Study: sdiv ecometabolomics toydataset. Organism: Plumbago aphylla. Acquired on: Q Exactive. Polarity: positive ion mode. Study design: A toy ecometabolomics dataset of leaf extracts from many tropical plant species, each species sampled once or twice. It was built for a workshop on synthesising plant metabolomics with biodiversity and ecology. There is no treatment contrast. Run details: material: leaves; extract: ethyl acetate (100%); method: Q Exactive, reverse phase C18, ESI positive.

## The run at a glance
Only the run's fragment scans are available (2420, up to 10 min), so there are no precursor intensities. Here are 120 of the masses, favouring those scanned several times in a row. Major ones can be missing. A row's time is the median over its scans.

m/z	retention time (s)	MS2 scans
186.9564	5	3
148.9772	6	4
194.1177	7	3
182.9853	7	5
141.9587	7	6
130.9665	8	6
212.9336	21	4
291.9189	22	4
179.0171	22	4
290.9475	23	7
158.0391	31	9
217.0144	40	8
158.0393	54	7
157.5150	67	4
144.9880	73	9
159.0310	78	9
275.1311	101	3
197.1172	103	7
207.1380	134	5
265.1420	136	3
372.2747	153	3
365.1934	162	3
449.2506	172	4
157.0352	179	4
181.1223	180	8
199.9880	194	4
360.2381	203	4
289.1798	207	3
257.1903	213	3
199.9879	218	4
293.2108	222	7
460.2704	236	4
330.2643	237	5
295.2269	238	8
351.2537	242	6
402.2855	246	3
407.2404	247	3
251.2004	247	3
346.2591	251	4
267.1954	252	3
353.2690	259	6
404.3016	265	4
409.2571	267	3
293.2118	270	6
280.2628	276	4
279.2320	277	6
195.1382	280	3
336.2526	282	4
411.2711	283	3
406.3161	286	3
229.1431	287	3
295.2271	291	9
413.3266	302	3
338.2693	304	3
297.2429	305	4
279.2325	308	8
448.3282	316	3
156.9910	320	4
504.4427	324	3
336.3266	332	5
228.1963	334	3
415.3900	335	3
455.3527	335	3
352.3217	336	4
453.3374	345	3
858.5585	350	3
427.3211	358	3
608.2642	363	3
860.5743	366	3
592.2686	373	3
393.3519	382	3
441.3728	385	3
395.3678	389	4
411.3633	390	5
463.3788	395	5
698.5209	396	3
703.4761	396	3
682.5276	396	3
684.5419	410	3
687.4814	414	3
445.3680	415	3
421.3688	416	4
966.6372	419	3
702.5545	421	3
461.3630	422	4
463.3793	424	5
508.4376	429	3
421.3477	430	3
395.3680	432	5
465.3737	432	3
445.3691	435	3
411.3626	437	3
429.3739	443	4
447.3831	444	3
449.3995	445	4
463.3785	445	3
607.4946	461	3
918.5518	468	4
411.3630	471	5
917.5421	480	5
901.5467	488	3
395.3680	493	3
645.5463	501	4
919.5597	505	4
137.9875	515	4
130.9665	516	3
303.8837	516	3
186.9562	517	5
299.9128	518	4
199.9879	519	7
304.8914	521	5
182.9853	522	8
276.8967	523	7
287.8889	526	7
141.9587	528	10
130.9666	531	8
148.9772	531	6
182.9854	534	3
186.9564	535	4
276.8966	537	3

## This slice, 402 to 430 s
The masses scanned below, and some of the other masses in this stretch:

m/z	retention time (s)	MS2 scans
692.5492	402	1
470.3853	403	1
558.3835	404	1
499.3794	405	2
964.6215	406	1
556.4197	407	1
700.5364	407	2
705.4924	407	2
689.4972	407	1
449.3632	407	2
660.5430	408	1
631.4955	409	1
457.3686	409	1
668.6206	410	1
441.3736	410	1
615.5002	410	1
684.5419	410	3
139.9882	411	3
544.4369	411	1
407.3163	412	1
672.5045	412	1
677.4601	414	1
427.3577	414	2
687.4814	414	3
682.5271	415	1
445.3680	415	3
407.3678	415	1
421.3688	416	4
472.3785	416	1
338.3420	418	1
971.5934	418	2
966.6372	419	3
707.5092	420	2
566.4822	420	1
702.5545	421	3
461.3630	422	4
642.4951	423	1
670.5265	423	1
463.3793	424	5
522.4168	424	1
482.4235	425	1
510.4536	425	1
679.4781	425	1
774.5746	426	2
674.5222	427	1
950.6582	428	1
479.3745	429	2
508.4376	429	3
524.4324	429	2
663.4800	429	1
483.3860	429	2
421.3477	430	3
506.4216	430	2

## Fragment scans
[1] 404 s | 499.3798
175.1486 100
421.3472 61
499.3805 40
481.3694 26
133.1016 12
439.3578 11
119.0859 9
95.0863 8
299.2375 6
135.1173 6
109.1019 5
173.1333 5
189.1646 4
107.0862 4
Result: Composition C32H51O4+; not identified further.
Assigned peaks:
- 499.3805 = C32H51O4+ precursor
- 481.3694 = C32H49O3+ loss of H2O
- 439.3578 = C30H47O2+ loss of C2H4O2
- 421.3472 = C30H45O+ loss of C2H6O3
- 299.2375 = C21H31O+
- 189.1646 = C14H21+
- 175.1486 = C13H19+
- 173.1333 = C13H17+
- 135.1173 = C10H15+
- 119.0859 = C9H11+
- 109.1019 = C8H13+
- 107.0862 = C8H11+
- 95.0863 = C7H11+

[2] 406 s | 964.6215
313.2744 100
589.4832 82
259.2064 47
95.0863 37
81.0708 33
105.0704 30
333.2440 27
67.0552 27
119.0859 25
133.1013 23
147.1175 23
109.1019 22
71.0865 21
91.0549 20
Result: By mass alone: 147.1175 C11H15+, 119.0859 C9H11+, 109.1019 C8H13+, 105.0704 C8H9+, 95.0863 C7H11+, 91.0549 C7H7+, 81.0708 C6H9+, 71.0865 C5H11+, 67.0552 C5H7+. Often a marker: 91.0549 (benzyl or tropylium); isomers are possible.

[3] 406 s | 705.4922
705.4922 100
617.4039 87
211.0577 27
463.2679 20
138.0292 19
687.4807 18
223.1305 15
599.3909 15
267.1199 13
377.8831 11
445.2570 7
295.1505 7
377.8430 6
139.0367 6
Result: Neutral losses: H2O to 687.4807. By mass alone: 138.0292 C5H4N3O2+.

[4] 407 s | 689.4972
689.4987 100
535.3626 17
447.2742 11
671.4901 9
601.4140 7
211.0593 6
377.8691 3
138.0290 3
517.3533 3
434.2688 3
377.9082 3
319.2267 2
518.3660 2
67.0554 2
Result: Formula candidates: C39H70NaO8+ 0.71. Top candidate: [M+Na]+ of C39H70O8. If C39H70NaO8+: fragment formulas: 671.4901 C39H68NaO7+, 601.4140 C34H58NaO7+, 517.3533 C29H50NaO6+, 447.2742 C24H40NaO6+, 211.0593 C8H12NaO5+, 67.0554 C5H7+. Neutral losses: H2O to 671.4901.

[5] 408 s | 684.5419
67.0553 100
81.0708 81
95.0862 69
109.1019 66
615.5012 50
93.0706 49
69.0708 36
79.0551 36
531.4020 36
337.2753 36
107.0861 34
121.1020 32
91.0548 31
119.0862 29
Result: Formula candidates: C39H74NO8+ 0.59. Top candidate: [M+H]+ of C39H73NO8. If C39H74NO8+: fragments: 337.2753 C21H37O3+, 121.1020 C9H13+, 119.0862 C9H11+, 109.1019 C8H13+, 107.0861 C8H11+, 95.0862 C7H11+, 93.0706 C7H9+, 91.0548 C7H7+, 81.0708 C6H9+, 79.0551 C6H7+, 69.0708 C5H9+, 67.0553 C5H7+.

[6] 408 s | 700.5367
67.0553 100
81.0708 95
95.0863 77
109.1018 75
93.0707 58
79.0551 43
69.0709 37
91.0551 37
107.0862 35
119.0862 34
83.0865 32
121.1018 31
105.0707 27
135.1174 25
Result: Formula candidates: C39H74NO9+ 0.50. Top candidate: [M+H]+ of C39H73NO9. If C39H74NO9+: fragment formulas: 135.1174 C10H15+, 121.1018 C9H13+, 119.0862 C9H11+, 109.1018 C8H13+, 107.0862 C8H11+, 105.0707 C8H9+, 95.0863 C7H11+, 93.0707 C7H9+, 91.0551 C7H7+, 83.0865 C6H11+, 81.0708 C6H9+, 79.0551 C6H7+, 69.0709 C5H9+, 67.0553 C5H7+.

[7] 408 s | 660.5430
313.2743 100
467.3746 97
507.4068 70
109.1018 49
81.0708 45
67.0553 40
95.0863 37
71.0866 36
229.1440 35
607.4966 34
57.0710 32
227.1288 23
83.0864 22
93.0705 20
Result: Best ion formula, uncertain: C37H74NO8+.
Assigned peaks:
- 607.4966 = C37H67O6+ loss of 2 H2O + NH3
- 313.2743 = C19H37O3+
- 229.1440 = C12H21O4+
- 227.1288 = C12H19O4+
- 109.1018 = C8H13+
- 95.0863 = C7H11+
- 93.0705 = C7H9+
- 83.0864 = C6H11+
- 81.0708 = C6H9+
- 71.0866 = C5H11+
- 67.0553 = C5H7+
- 57.0710 = C4H9+

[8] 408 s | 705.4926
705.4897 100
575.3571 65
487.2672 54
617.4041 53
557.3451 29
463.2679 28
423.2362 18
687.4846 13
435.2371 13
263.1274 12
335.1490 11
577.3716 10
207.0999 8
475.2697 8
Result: Neutral losses: H2O to 687.4846.

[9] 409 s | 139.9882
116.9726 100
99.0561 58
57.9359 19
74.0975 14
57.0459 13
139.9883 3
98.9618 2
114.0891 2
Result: Not annotated.

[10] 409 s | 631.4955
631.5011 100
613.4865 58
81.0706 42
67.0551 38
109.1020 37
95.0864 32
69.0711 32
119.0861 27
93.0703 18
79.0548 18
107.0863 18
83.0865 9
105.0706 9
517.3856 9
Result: Best ion formula, uncertain: C39H67O6+.
Assigned peaks:
- 631.5011 = C39H67O6+ precursor
- 613.4865 = C39H65O5+ loss of H2O
- 119.0861 = C9H11+
- 109.1020 = C8H13+
- 107.0863 = C8H11+
- 105.0706 = C8H9+
- 95.0864 = C7H11+
- 93.0703 = C7H9+
- 83.0865 = C6H11+
- 81.0706 = C6H9+
- 79.0548 = C6H7+
- 69.0711 = C5H9+
- 67.0551 = C5H7+

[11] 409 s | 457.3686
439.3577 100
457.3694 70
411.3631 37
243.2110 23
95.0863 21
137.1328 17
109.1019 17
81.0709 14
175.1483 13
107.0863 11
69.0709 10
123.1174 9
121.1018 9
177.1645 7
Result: Ion C30H49O3+, likely [M+H]+ of C30H48O3; structure open.
Assigned peaks:
- 457.3694 = C30H49O3+ precursor
- 439.3577 = C30H47O2+ loss of H2O
- 411.3631 = C29H47O+ loss of CH2O2
- 243.2110 = C18H27+
- 177.1645 = C13H21+
- 175.1483 = C13H19+
- 137.1328 = C10H17+
- 123.1174 = C9H15+
- 121.1018 = C9H13+
- 109.1019 = C8H13+
- 107.0863 = C8H11+
- 95.0863 = C7H11+
- 81.0709 = C6H9+
- 69.0709 = C5H9+

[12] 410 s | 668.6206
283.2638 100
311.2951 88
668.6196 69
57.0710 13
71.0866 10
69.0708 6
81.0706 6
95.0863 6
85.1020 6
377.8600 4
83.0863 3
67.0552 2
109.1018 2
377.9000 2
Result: Best ion formula, uncertain: C41H82NO5+.
Assigned peaks:
- 668.6196 = C41H82NO5+ precursor
- 311.2951 = C20H39O2+
- 283.2638 = C18H35O2+
- 95.0863 = C7H11+
- 85.1020 = C6H13+
- 81.0706 = C6H9+
- 71.0866 = C5H11+
- 69.0708 = C5H9+
- 57.0710 = C4H9+

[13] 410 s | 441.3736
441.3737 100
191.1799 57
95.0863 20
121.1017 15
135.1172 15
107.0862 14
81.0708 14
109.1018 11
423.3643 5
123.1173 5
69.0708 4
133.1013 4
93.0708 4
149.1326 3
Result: Ion C30H49O2+, likely [M+H]+ of C30H48O2; structure open. Likely class: Prenol lipids.
Structure candidates, most likely first:
- Soyaspongenol C, CC1(C)C=CC2(C)CCC3(C)C(=CCC4C5(C)CCC(O)C(C)(CO)C5CCC43C)C2C1 as [M+H]+, p=19%
- soyasapogenol B, CC1(C)CC(O)C2(C)CCC3(C)C(=CCC4C5(C)CCC(O)C(C)(CO)C5CCC43C)C2C1 as [M+H-H2O]+, p=8%
- CC1C(=O)CCC2C1(C)CCC1C2(C)CCC2(C)C3CC(C)(CO)CCC3(CO)CCC12C as [M+H-H2O]+, p=3%
- none of these, p=70%
Assigned peaks:
- 441.3737 = C30H49O2+ precursor
- 423.3643 = C30H47O+ loss of H2O
- 191.1799 = C14H23+
- 149.1326 = C11H17+
- 135.1172 = C10H15+
- 123.1173 = C9H15+
- 121.1017 = C9H13+
- 109.1018 = C8H13+
- 107.0862 = C8H11+
- 95.0863 = C7H11+
- 93.0708 = C7H9+
- 81.0708 = C6H9+
- 69.0708 = C5H9+

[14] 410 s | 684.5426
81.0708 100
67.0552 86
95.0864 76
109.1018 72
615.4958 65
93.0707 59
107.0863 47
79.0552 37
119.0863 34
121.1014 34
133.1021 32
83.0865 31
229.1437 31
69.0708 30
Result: By mass alone: 121.1014 C9H13+, 119.0863 C9H11+, 109.1018 C8H13+, 107.0863 C8H11+, 95.0864 C7H11+, 93.0707 C7H9+, 83.0865 C6H11+, 81.0708 C6H9+, 79.0552 C6H7+, 69.0708 C5H9+, 67.0552 C5H7+.

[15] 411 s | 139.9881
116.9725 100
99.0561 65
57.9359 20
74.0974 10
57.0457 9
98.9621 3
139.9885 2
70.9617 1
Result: Unassigned.

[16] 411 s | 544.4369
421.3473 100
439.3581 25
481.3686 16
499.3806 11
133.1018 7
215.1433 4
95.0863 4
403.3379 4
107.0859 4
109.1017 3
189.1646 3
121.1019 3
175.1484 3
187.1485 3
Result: Composition C34H58NO4+; not identified further. Much of the strong signal is not assigned to this ion.

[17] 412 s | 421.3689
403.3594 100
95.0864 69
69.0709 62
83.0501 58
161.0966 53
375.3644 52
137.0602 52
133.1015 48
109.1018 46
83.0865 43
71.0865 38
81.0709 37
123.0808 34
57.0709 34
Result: Composition C27H49O3+; not identified further.
Assigned peaks:
- 403.3594 = C27H47O2+ loss of H2O
- 375.3644 = C26H47O+ loss of CH2O2
- 161.0966 = C11H13O+
- 137.0602 = C8H9O2+
- 123.0808 = C8H11O+
- 109.1018 = C8H13+
- 95.0864 = C7H11+
- 83.0865 = C6H11+
- 83.0501 = C5H7O+
- 81.0709 = C6H9+
- 71.0865 = C5H11+
- 69.0709 = C5H9+
- 57.0709 = C4H9+

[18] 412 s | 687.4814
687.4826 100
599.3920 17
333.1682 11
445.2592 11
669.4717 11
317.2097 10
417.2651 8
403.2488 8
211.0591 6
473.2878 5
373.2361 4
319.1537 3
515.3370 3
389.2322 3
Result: Formula candidates: C39H68NaO8+ 0.66. Top candidate: [M+Na]+ of C39H68O8. If C39H68NaO8+: fragments: 669.4717 C39H66NaO7+, 599.3920 C34H56NaO7+, 515.3370 C29H48NaO6+, 473.2878 C26H42NaO6+, 445.2592 C24H38NaO6+, 373.2361 C21H34NaO4+, 333.1682 C17H26NaO5+, 317.2097 C18H30NaO3+, 211.0591 C8H12NaO5+. Neutral losses: H2O to 669.4717.

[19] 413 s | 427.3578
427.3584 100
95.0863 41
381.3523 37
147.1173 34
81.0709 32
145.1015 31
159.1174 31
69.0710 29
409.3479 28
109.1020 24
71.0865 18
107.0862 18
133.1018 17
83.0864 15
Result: Level 3: related to the [M+H-H2O]+ ion of 22R-hydroxycholesterol (LMST01010086), CC(C)CCC(O)C(C)C1CCC2C3CC=C4CC(O)CCC4(C)C3CCC12C, with +C2H2O (+42.0106 Da). (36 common, 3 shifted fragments) Ion formula C29H47O2+. The link is tentative.
Assigned peaks:
- 427.3584 = C29H47O2+ precursor
- 409.3479 = C29H45O+ loss of H2O
- 159.1174 = C12H15+
- 147.1173 = C11H15+
- 145.1015 = C11H13+
- 109.1020 = C8H13+
- 107.0862 = C8H11+
- 95.0863 = C7H11+
- 83.0864 = C6H11+
- 81.0709 = C6H9+
- 71.0865 = C5H11+
- 69.0710 = C5H9+

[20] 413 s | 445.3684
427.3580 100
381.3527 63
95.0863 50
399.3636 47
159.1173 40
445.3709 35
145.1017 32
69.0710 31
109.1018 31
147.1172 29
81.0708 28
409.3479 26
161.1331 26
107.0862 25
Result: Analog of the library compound (CC(C)CCCC(C)C1CCC2C3CC4OC45CC(O)CCC5(C)C3CCC12C); mass difference +42.0106, +C2H2O. 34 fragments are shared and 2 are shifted. Formula C29H48O3, [M+H]+. Treat the relationship as a lead only.
Assigned peaks:
- 445.3709 = C29H49O3+ precursor
- 427.3580 = C29H47O2+ loss of H2O
- 409.3479 = C29H45O+ loss of 2 H2O
- 161.1331 = C12H17+
- 159.1173 = C12H15+
- 147.1172 = C11H15+
- 145.1017 = C11H13+
- 109.1018 = C8H13+
- 107.0862 = C8H11+
- 95.0863 = C7H11+
- 81.0708 = C6H9+
- 69.0710 = C5H9+

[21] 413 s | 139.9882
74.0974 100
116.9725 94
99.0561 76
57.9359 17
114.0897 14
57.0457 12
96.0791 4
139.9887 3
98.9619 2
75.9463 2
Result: No confident match or formula.

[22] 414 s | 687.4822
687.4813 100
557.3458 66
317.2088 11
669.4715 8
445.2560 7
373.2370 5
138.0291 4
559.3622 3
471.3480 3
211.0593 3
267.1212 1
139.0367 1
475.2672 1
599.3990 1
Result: Formula candidates: C39H68NaO8+ 0.62. Top candidate: [M+Na]+ of C39H68O8. If C39H68NaO8+: fragments: 669.4715 C39H66NaO7+, 559.3622 C31H52NaO7+, 557.3458 C31H50NaO7+, 445.2560 C24H38NaO6+, 317.2088 C18H30NaO3+. Neutral losses: H2O to 669.4715.

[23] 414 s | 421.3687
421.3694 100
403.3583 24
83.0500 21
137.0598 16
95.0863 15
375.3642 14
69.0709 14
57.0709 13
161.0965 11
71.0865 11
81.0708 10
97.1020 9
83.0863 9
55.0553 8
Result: Best ion formula, uncertain: C27H49O3+.
Assigned peaks:
- 421.3694 = C27H49O3+ precursor
- 403.3583 = C27H47O2+ loss of H2O
- 375.3642 = C26H47O+ loss of CH2O2
- 161.0965 = C11H13O+
- 137.0598 = C8H9O2+
- 97.1020 = C7H13+
- 95.0863 = C7H11+
- 83.0863 = C6H11+
- 83.0500 = C5H7O+
- 81.0708 = C6H9+
- 71.0865 = C5H11+
- 69.0709 = C5H9+
- 57.0709 = C4H9+
- 55.0553 = C4H7+

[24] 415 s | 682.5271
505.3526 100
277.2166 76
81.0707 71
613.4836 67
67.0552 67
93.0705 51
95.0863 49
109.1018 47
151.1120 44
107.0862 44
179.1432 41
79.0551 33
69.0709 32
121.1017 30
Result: Formula candidates: C39H72NO8+ 0.55. Top candidate: [M+H]+ of C39H71NO8. If C39H72NO8+: fragment formulas: 277.2166 C18H29O2+, 179.1432 C12H19O+, 151.1120 C10H15O+, 121.1017 C9H13+, 109.1018 C8H13+, 107.0862 C8H11+, 95.0863 C7H11+, 93.0705 C7H9+, 81.0707 C6H9+, 79.0551 C6H7+, 69.0709 C5H9+, 67.0552 C5H7+.

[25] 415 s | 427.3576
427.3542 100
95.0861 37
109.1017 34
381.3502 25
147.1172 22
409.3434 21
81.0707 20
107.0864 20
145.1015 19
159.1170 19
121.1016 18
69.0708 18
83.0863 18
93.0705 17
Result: Elutes with scan 20, and together they fit one molecule, C29H48O3, as [M+H]+ there and [M+H-H2O]+ here. From this scan alone: By mass alone: 147.1172 C11H15+, 145.1015 C11H13+, 121.1016 C9H13+, 109.1017 C8H13+, 107.0864 C8H11+, 95.0861 C7H11+, 93.0705 C7H9+, 83.0863 C6H11+, 81.0707 C6H9+, 69.0708 C5H9+.

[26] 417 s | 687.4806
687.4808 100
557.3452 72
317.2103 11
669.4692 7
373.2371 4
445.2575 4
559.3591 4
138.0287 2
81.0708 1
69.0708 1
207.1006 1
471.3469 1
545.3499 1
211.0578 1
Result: Formula candidates: C39H68NaO8+ 0.66. Top candidate: [M+Na]+ of C39H68O8. If C39H68NaO8+: assigned ions: 669.4692 C39H66NaO7+, 559.3591 C31H52NaO7+, 557.3452 C31H50NaO7+, 445.2575 C24H38NaO6+.

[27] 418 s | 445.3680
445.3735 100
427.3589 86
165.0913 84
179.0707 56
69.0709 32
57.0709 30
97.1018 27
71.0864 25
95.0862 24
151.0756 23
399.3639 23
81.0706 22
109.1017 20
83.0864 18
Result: Composition C29H49O3+; not identified further. Likely class: Prenol lipids.
Assigned peaks:
- 445.3735 = C29H49O3+ precursor
- 427.3589 = C29H47O2+ loss of H2O
- 399.3639 = C28H47O+ loss of CH2O2
- 179.0707 = C10H11O3+
- 165.0913 = C10H13O2+
- 151.0756 = C9H11O2+
- 109.1017 = C8H13+
- 97.1018 = C7H13+
- 95.0862 = C7H11+
- 83.0864 = C6H11+
- 81.0706 = C6H9+
- 71.0864 = C5H11+
- 69.0709 = C5H9+
- 57.0709 = C4H9+

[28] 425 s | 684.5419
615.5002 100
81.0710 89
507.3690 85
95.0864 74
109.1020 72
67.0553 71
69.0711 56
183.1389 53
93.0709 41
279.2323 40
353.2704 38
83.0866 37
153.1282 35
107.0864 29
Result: Ion C39H74NO8+, likely [M+NH4]+ of C39H70O8; structure open.
Assigned peaks:
- 353.2704 = C21H37O4+
- 279.2323 = C18H31O2+
- 183.1389 = C11H19O2+
- 153.1282 = C10H17O+
- 109.1020 = C8H13+
- 107.0864 = C8H11+
- 95.0864 = C7H11+
- 93.0709 = C7H9+
- 83.0866 = C6H11+
- 81.0710 = C6H9+
- 69.0711 = C5H9+
- 67.0553 = C5H7+

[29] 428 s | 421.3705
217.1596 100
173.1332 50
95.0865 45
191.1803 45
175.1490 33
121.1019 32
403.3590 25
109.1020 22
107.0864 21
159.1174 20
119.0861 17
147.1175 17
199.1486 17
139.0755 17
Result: Ion C27H49O3+, likely [M+H]+ of C27H48O3; structure open.
Structure candidates for C27H48O3 [M+H]+, most likely first:
- Cholestane-3,5,6-triol, CC(C)CCCC(C)C1CCC2C3CC(O)C4(O)CC(O)CCC4(C)C3CCC12C, p=11%
- none of these, p=89%
Assigned peaks:
- 403.3590 = C27H47O2+ loss of H2O
- 217.1596 = C15H21O+
- 199.1486 = C15H19+
- 191.1803 = C14H23+
- 175.1490 = C13H19+
- 173.1332 = C13H17+
- 159.1174 = C12H15+
- 147.1175 = C11H15+
- 139.0755 = C8H11O2+
- 121.1019 = C9H13+
- 119.0861 = C9H11+
- 109.1020 = C8H13+
- 107.0864 = C8H11+
- 95.0865 = C7H11+

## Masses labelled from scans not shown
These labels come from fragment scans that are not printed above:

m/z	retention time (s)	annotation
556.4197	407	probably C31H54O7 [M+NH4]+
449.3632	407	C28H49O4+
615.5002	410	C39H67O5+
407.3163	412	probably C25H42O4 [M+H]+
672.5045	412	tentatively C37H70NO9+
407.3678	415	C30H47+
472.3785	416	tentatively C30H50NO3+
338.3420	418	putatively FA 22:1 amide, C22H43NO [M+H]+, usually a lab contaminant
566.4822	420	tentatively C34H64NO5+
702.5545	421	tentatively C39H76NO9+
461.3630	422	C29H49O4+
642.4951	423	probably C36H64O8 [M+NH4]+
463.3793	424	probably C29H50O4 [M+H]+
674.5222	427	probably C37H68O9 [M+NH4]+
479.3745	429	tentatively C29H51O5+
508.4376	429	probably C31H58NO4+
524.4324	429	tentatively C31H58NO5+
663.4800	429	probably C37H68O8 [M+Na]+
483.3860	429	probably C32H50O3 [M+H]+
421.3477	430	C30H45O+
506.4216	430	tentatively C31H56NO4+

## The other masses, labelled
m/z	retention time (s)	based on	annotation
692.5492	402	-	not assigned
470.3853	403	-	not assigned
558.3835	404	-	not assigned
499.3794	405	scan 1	C32H51O4+
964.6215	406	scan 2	not assigned
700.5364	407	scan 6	not assigned
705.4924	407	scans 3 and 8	not assigned
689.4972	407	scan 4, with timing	probably [M+Na]+ of the molecule that gives 684.5419 (C39H70O8)
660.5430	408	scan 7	tentatively C37H74NO8+
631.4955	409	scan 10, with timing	probably [M+H-2H2O]+ of the molecule that gives 684.5419 (C39H70O8)
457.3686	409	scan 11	probably C30H48O3 [M+H]+
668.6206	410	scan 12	tentatively C41H82NO5+
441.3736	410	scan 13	probably C30H48O2 [M+H]+
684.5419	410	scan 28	probably C39H70O8 [M+NH4]+
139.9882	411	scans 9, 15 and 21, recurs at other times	not assigned (perhaps background, or a peak's tail)
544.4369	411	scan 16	probably C34H58NO4+ (the spectrum may be mixed)
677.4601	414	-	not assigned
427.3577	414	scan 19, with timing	probably [M+H-H2O]+ of the molecule that gives 445.3680 (C29H48O3)
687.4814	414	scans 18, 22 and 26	not assigned
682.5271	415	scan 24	not assigned
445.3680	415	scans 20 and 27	probably C29H48O3 [M+H]+
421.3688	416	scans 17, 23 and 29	probably C27H48O3 [M+H]+
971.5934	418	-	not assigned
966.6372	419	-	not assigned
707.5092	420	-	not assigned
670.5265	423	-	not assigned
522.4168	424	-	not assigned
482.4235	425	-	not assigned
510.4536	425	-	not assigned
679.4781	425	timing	probably [M+Na]+ of the molecule that gives 674.5222 (C37H68O9)
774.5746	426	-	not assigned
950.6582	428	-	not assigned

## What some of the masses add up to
- At 410 s, 3 masses probably come from one molecule, C39H70O8: 684.5419 [M+NH4]+, 689.4972 [M+Na]+ and 631.4955 [M+H-2H2O]+.
- At 415 s, 2 masses probably come from one molecule, C29H48O3: 445.3680 [M+H]+ and 427.3577 [M+H-H2O]+.
- At 427 s, 2 masses probably come from one molecule, C37H68O9: 674.5222 [M+NH4]+ and 679.4781 [M+Na]+.